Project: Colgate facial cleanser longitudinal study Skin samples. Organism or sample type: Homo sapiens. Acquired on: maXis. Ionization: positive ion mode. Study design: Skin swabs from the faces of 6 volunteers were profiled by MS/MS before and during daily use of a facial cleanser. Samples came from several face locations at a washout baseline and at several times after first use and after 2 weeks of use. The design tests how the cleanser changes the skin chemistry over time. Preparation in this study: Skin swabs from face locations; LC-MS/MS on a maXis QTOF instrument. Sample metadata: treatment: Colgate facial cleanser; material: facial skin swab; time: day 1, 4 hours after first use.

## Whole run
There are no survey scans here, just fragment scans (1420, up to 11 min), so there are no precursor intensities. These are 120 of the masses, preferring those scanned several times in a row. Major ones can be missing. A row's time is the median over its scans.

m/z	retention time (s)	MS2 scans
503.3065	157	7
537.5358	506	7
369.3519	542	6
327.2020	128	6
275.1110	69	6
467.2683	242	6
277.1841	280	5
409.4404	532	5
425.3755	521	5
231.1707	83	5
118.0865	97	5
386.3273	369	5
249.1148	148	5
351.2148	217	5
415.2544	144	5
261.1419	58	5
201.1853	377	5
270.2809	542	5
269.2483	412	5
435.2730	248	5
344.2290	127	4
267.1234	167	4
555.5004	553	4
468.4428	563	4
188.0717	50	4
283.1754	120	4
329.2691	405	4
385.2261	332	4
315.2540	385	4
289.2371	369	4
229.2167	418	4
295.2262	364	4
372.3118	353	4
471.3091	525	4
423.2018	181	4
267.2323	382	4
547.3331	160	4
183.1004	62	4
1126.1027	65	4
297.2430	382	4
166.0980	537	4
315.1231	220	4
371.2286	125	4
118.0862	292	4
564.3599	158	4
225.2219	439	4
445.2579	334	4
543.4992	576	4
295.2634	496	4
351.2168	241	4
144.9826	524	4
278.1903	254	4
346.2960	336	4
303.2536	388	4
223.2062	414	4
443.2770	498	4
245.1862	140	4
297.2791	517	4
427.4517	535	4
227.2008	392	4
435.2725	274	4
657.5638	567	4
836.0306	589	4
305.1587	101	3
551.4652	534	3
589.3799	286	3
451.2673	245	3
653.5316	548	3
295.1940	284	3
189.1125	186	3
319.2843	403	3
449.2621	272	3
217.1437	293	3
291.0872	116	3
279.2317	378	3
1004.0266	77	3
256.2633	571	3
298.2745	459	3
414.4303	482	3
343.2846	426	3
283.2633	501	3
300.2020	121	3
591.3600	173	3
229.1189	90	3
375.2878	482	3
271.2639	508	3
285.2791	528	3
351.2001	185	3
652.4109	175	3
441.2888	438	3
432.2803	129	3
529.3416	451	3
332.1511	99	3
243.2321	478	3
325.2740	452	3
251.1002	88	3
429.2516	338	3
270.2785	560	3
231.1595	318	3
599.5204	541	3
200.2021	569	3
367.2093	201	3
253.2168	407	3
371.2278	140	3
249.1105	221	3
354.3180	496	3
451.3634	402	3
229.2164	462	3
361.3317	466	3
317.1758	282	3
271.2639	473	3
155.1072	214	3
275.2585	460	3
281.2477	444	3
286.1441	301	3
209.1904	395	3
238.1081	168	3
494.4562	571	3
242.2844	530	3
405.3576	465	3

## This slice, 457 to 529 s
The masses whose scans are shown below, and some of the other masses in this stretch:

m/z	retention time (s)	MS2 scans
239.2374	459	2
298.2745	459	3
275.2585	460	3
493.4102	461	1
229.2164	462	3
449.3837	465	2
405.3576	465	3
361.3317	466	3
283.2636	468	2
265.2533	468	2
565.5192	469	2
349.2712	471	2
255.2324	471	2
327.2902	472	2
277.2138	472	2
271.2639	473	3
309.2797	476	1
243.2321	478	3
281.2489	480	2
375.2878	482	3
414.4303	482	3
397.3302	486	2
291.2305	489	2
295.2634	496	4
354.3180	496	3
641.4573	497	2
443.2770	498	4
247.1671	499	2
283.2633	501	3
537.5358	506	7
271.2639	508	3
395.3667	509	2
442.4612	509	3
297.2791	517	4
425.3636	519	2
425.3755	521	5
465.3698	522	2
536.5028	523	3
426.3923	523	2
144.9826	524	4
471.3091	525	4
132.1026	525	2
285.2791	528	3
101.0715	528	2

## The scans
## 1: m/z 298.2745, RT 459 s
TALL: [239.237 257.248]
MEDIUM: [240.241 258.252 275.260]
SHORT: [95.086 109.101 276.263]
The ion is C18H36NO2+. (p = 0.95).
Peaks: 95.086 C7H11+; 239.237 C16H31O+ (C2H5NO lost); 257.248 C16H33O2+ (C2H3N lost)

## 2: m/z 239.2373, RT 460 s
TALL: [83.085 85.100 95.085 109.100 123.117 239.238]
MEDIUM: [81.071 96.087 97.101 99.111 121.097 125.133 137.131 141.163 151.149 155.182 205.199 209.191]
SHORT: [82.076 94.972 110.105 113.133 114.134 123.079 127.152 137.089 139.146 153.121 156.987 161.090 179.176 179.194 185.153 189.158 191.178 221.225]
The ion is C16H31O+. (p = 1.00).
Peaks: 81.071 C6H9+; 83.085 C6H11+; 85.100 C6H13+; 95.085 C7H11+; 97.101 C7H13+; 109.100 C8H13+; 123.117 C9H15+; 125.133 C9H17+; 137.131 C10H17+; 141.163 C10H21+ (C6H10O lost); 151.149 C11H19+ (C5H12O lost); 209.191 C14H25O+ (C2H6 lost); 239.238 C16H31O+ (precursor)

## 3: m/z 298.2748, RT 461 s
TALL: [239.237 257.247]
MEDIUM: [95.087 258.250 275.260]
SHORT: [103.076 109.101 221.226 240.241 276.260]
The ion is C18H36NO2+. (p = 0.95).
Peaks: 95.087 C7H11+; 221.226 C16H29+ (C2H7NO2 lost); 239.237 C16H31O+ (C2H5NO lost); 257.247 C16H33O2+ (C2H3N lost)

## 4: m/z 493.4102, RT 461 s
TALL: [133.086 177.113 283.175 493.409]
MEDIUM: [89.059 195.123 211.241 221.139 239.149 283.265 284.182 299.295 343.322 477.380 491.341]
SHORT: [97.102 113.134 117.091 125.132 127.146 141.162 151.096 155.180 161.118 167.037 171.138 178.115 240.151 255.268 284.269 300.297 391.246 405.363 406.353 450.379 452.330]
Likely formula C27H56O7 ([M+H]+, ion C27H57O7+). (p = 0.98). Class: Organooxygen compounds.
Possible structures for C27H56O7 [M+H]+ (probability): CCCCCCCCCCCCCCCOCCOCCOCCOCCOCCOCCO, p=45%; CC(C)CCCC(C)CCCC(C)CCOCCOCCOCCOCCOCCOCCO, p=4%; not listed, p=51%
Peaks: 97.102 C7H13+; 125.132 C9H17+; 155.180 C11H23+; 171.138 C10H19O2+; 195.123 C8H19O5+; 211.241 C15H31+; 239.149 C10H23O6+; 255.268 C17H35O+; 283.175 C12H27O7+; 299.295 C19H39O2+; 343.322 C21H43O3+; 477.380 C26H53O7+ (CH4 lost); 493.409 C27H57O7+ (precursor)

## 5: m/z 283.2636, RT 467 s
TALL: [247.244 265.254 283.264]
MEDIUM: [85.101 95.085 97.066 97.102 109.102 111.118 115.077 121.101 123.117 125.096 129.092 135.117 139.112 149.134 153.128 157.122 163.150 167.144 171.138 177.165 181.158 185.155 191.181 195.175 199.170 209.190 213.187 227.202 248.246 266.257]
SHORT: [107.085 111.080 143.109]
The ion is C18H35O2+. (p = 1.00).
Peaks: 85.101 C6H13+; 95.085 C7H11+; 97.102 C7H13+; 107.085 C8H11+; 109.102 C8H13+; 111.080 C7H11O+; 121.101 C9H13+; 123.117 C9H15+; 125.096 C8H13O+; 135.117 C10H15+; 139.112 C9H15O+; 153.128 C10H17O+; 157.122 C9H17O2+; 167.144 C11H19O+; 171.138 C10H19O2+; 181.158 C12H21O+; 195.175 C13H23O+ (C5H12O lost); 199.170 C12H23O2+ (C6H12 lost); 209.190 C14H25O+ (C4H10O lost); 265.254 C18H33O+ (H2O lost); 283.264 C18H35O2+ (precursor)

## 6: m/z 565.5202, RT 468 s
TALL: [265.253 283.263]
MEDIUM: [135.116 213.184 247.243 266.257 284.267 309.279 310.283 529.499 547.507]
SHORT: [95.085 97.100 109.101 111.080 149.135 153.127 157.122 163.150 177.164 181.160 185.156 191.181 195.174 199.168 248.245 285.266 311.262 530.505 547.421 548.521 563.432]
The ion is C36H69O4+. (p = 1.00). Class: Fatty Acyls.
Peaks: 135.116 C10H15+; 199.168 C12H23O2+; 213.184 C13H25O2+; 247.243 C18H31+; 265.253 C18H33O+; 283.263 C18H35O2+; 309.279 C20H37O2+; 529.499 C36H65O2+ (2 H2O lost); 547.507 C36H67O3+ (H2O lost)

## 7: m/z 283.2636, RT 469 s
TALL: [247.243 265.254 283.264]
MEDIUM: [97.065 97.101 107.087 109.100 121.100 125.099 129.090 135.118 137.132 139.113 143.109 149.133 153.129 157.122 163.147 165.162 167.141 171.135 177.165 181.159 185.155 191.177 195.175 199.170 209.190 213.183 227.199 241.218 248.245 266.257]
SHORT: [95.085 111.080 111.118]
The ion is C18H35O2+. (p = 1.00).
Peaks: 95.085 C7H11+; 97.065 C6H9O+; 97.101 C7H13+; 107.087 C8H11+; 109.100 C8H13+; 111.080 C7H11O+; 111.118 C8H15+; 121.100 C9H13+; 129.090 C7H13O2+; 137.132 C10H17+; 149.133 C11H17+; 157.122 C9H17O2+; 181.159 C12H21O+; 185.155 C11H21O2+ (C7H14 lost); 195.175 C13H23O+ (C5H12O lost); 199.170 C12H23O2+ (C6H12 lost); 209.190 C14H25O+ (C4H10O lost); 213.183 C13H25O2+ (C5H10 lost); 227.199 C14H27O2+ (C4H8 lost); 247.243 C18H31+ (2 H2O lost); 265.254 C18H33O+ (H2O lost); 283.264 C18H35O2+ (precursor)

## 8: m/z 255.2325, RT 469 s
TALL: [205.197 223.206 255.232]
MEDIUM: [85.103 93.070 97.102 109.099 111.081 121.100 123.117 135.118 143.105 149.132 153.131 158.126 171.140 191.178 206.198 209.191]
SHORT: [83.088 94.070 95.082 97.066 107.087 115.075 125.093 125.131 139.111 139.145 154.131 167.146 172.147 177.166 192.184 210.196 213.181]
The ion is C16H31O2+. (p = 1.00).
Peaks: 93.070 C7H9+; 97.066 C6H9O+; 97.102 C7H13+; 111.081 C7H11O+; 115.075 C6H11O2+; 121.100 C9H13+; 123.117 C9H15+; 125.131 C9H17+; 135.118 C10H15+; 139.111 C9H15O+; 191.178 C14H23+; 209.191 C14H25O+ (C2H6O lost); 223.206 C15H27O+ (CH4O lost); 255.232 C16H31O2+ (precursor)

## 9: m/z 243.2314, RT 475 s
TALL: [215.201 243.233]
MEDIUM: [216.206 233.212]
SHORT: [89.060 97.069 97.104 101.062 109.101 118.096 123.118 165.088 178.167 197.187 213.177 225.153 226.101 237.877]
Likely formula C15H30O2 ([M+H]+, ion C15H31O2+). (p = 0.94). Class: Fatty Acyls.
Possible structures for C15H30O2 [M+H]+ (probability): Ethyl tridecanoate, CCCCCCCCCCCCC(=O)OCC, p=36%; not listed, p=64%
Peaks: 109.101 C8H13+; 215.201 C13H27O2+ (C2H4 lost); 243.233 C15H31O2+ (precursor)

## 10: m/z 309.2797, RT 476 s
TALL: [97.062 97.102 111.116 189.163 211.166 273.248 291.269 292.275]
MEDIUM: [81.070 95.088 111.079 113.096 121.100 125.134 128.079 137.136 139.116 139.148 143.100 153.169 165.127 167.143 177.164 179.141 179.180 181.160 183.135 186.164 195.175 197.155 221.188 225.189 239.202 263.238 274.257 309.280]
The ion is C20H37O2+. (p = 0.98).
Peaks: 81.070 C6H9+; 97.102 C7H13+; 111.079 C7H11O+; 111.116 C8H15+; 113.096 C7H13O+; 139.148 C10H19+; 165.127 C11H17O+; 167.143 C11H19O+; 177.164 C13H21+; 179.180 C13H23+; 195.175 C13H23O+; 221.188 C15H25O+ (C5H12O lost); 239.202 C15H27O2+ (C5H10 lost); 263.238 C18H31O+ (C2H6O lost); 291.269 C20H35O+ (H2O lost); 309.280 C20H37O2+ (precursor)

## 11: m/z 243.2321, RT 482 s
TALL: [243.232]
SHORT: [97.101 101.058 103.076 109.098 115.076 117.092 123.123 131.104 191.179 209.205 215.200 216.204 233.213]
Likely formula C15H30O2 ([M+H]+, ion C15H31O2+). (p = 0.99).
Possible structures for C15H30O2 [M+H]+ (probability): Ethyl tridecanoate, CCCCCCCCCCCCC(=O)OCC, p=36%; Methyl tetradecanoate, CCCCCCCCCCCCCC(=O)OC, p=17%; not listed, p=47%
Peaks: 97.101 C7H13+; 103.076 C5H11O2+; 115.076 C6H11O2+; 117.092 C6H13O2+; 191.179 C14H23+; 215.200 C13H27O2+ (C2H4 lost); 243.232 C15H31O2+ (precursor)

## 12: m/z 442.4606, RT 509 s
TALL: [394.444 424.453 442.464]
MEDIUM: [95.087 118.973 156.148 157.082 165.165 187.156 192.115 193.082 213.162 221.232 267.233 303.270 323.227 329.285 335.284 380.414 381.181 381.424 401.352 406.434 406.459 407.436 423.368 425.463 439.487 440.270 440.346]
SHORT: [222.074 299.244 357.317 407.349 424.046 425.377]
Best ion formula, uncertain: C28H60NO2+.

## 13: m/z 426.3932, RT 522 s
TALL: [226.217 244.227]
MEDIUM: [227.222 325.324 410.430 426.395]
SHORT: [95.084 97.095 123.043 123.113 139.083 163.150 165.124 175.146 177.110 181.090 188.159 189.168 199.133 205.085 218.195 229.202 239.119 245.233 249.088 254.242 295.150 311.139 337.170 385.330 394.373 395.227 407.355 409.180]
Likely formula C26H51NO3 ([M+H]+, ion C26H52NO3+). A better scan would help confirm this. (p = 0.70).
Peaks: 123.043 C7H7O2+; 226.217 C14H28NO+; 244.227 C14H30NO2+; 426.395 C26H52NO3+ (precursor)

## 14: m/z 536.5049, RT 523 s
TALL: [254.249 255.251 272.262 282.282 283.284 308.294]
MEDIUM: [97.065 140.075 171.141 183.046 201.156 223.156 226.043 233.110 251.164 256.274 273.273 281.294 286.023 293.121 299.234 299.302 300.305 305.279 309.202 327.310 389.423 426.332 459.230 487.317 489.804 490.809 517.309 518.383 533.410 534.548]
Best ion formula, uncertain: C34H66NO3+. Some main peaks are unassigned, so the spectrum may be mixed.

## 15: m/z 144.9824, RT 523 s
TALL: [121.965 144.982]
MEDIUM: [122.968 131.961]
Reads as inorganic or metal-containing ion. (p = 0.80)

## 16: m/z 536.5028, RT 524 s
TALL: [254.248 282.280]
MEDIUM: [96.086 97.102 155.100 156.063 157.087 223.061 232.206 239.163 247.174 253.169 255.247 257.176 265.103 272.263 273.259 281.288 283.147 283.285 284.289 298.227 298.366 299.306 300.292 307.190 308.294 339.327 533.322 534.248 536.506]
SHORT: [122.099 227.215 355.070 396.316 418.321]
Likely formula C34H65NO3 ([M+H]+, ion C34H66NO3+). (p = 0.75).
Peaks: 97.102 C7H13+; 232.206 C16H26N+; 239.163 C14H23O3+; 254.248 C16H32NO+; 273.259 C20H33+; 282.280 C18H36NO+; 300.292 C18H38NO2+; 308.294 C20H38NO+; 339.327 C22H43O2+; 536.506 C34H66NO3+ (precursor)

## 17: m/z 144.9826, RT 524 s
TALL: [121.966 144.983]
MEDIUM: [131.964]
Best ion formula, uncertain: C5H2N2NaS+. A better scan would help confirm this.

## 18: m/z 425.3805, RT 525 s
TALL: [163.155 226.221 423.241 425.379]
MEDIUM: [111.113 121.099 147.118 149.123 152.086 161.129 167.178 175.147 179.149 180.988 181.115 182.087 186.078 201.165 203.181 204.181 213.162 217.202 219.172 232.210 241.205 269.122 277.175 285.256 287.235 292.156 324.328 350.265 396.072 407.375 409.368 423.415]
Best ion formula, uncertain: C30H49O+. A better scan would help confirm this. Some main peaks are unassigned, so the spectrum may be mixed.

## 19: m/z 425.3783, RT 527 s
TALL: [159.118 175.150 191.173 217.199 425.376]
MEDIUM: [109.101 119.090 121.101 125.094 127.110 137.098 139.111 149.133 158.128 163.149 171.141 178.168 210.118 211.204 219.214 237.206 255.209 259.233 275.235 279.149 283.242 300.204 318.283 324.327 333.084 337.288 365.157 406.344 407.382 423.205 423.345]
Best ion formula, uncertain: C30H49O+.

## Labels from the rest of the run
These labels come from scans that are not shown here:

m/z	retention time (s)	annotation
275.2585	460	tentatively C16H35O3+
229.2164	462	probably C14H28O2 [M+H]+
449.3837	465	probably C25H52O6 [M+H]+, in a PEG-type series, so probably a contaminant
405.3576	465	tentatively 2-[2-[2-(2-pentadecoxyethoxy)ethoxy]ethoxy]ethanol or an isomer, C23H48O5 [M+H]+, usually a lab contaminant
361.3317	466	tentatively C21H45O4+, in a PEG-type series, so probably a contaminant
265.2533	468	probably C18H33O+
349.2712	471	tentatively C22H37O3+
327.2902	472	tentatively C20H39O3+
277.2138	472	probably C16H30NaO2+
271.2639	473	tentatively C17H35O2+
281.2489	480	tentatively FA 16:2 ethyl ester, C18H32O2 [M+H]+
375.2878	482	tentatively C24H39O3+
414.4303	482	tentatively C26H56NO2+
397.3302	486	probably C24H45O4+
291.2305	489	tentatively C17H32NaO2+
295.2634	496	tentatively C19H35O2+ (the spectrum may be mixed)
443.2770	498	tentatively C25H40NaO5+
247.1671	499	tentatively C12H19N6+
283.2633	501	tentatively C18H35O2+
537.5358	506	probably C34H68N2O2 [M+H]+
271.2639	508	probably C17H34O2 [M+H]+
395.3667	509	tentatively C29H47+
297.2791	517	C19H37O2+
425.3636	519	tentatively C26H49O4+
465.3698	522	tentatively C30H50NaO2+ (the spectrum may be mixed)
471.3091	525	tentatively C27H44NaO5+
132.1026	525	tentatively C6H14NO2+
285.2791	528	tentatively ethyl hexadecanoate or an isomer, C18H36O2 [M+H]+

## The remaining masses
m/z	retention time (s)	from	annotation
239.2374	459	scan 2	C16H31O+
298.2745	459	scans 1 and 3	C18H36NO2+
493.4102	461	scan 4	probably C27H56O7 [M+H]+, in a PEG-type series, so probably a contaminant
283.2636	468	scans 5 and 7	C18H35O2+
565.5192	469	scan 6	C36H69O4+
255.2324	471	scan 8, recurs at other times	C16H31O2+ (perhaps background, or a peak's tail)
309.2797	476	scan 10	C20H37O2+
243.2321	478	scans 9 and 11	probably C15H30O2 [M+H]+
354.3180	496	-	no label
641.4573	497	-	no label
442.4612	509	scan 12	tentatively C28H60NO2+
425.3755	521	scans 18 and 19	tentatively C30H49O+ (the spectrum may be mixed)
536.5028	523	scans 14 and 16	probably C34H65NO3 [M+H]+
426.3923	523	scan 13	probably C26H51NO3 [M+H]+
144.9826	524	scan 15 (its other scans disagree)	probably an inorganic or metal-containing ion
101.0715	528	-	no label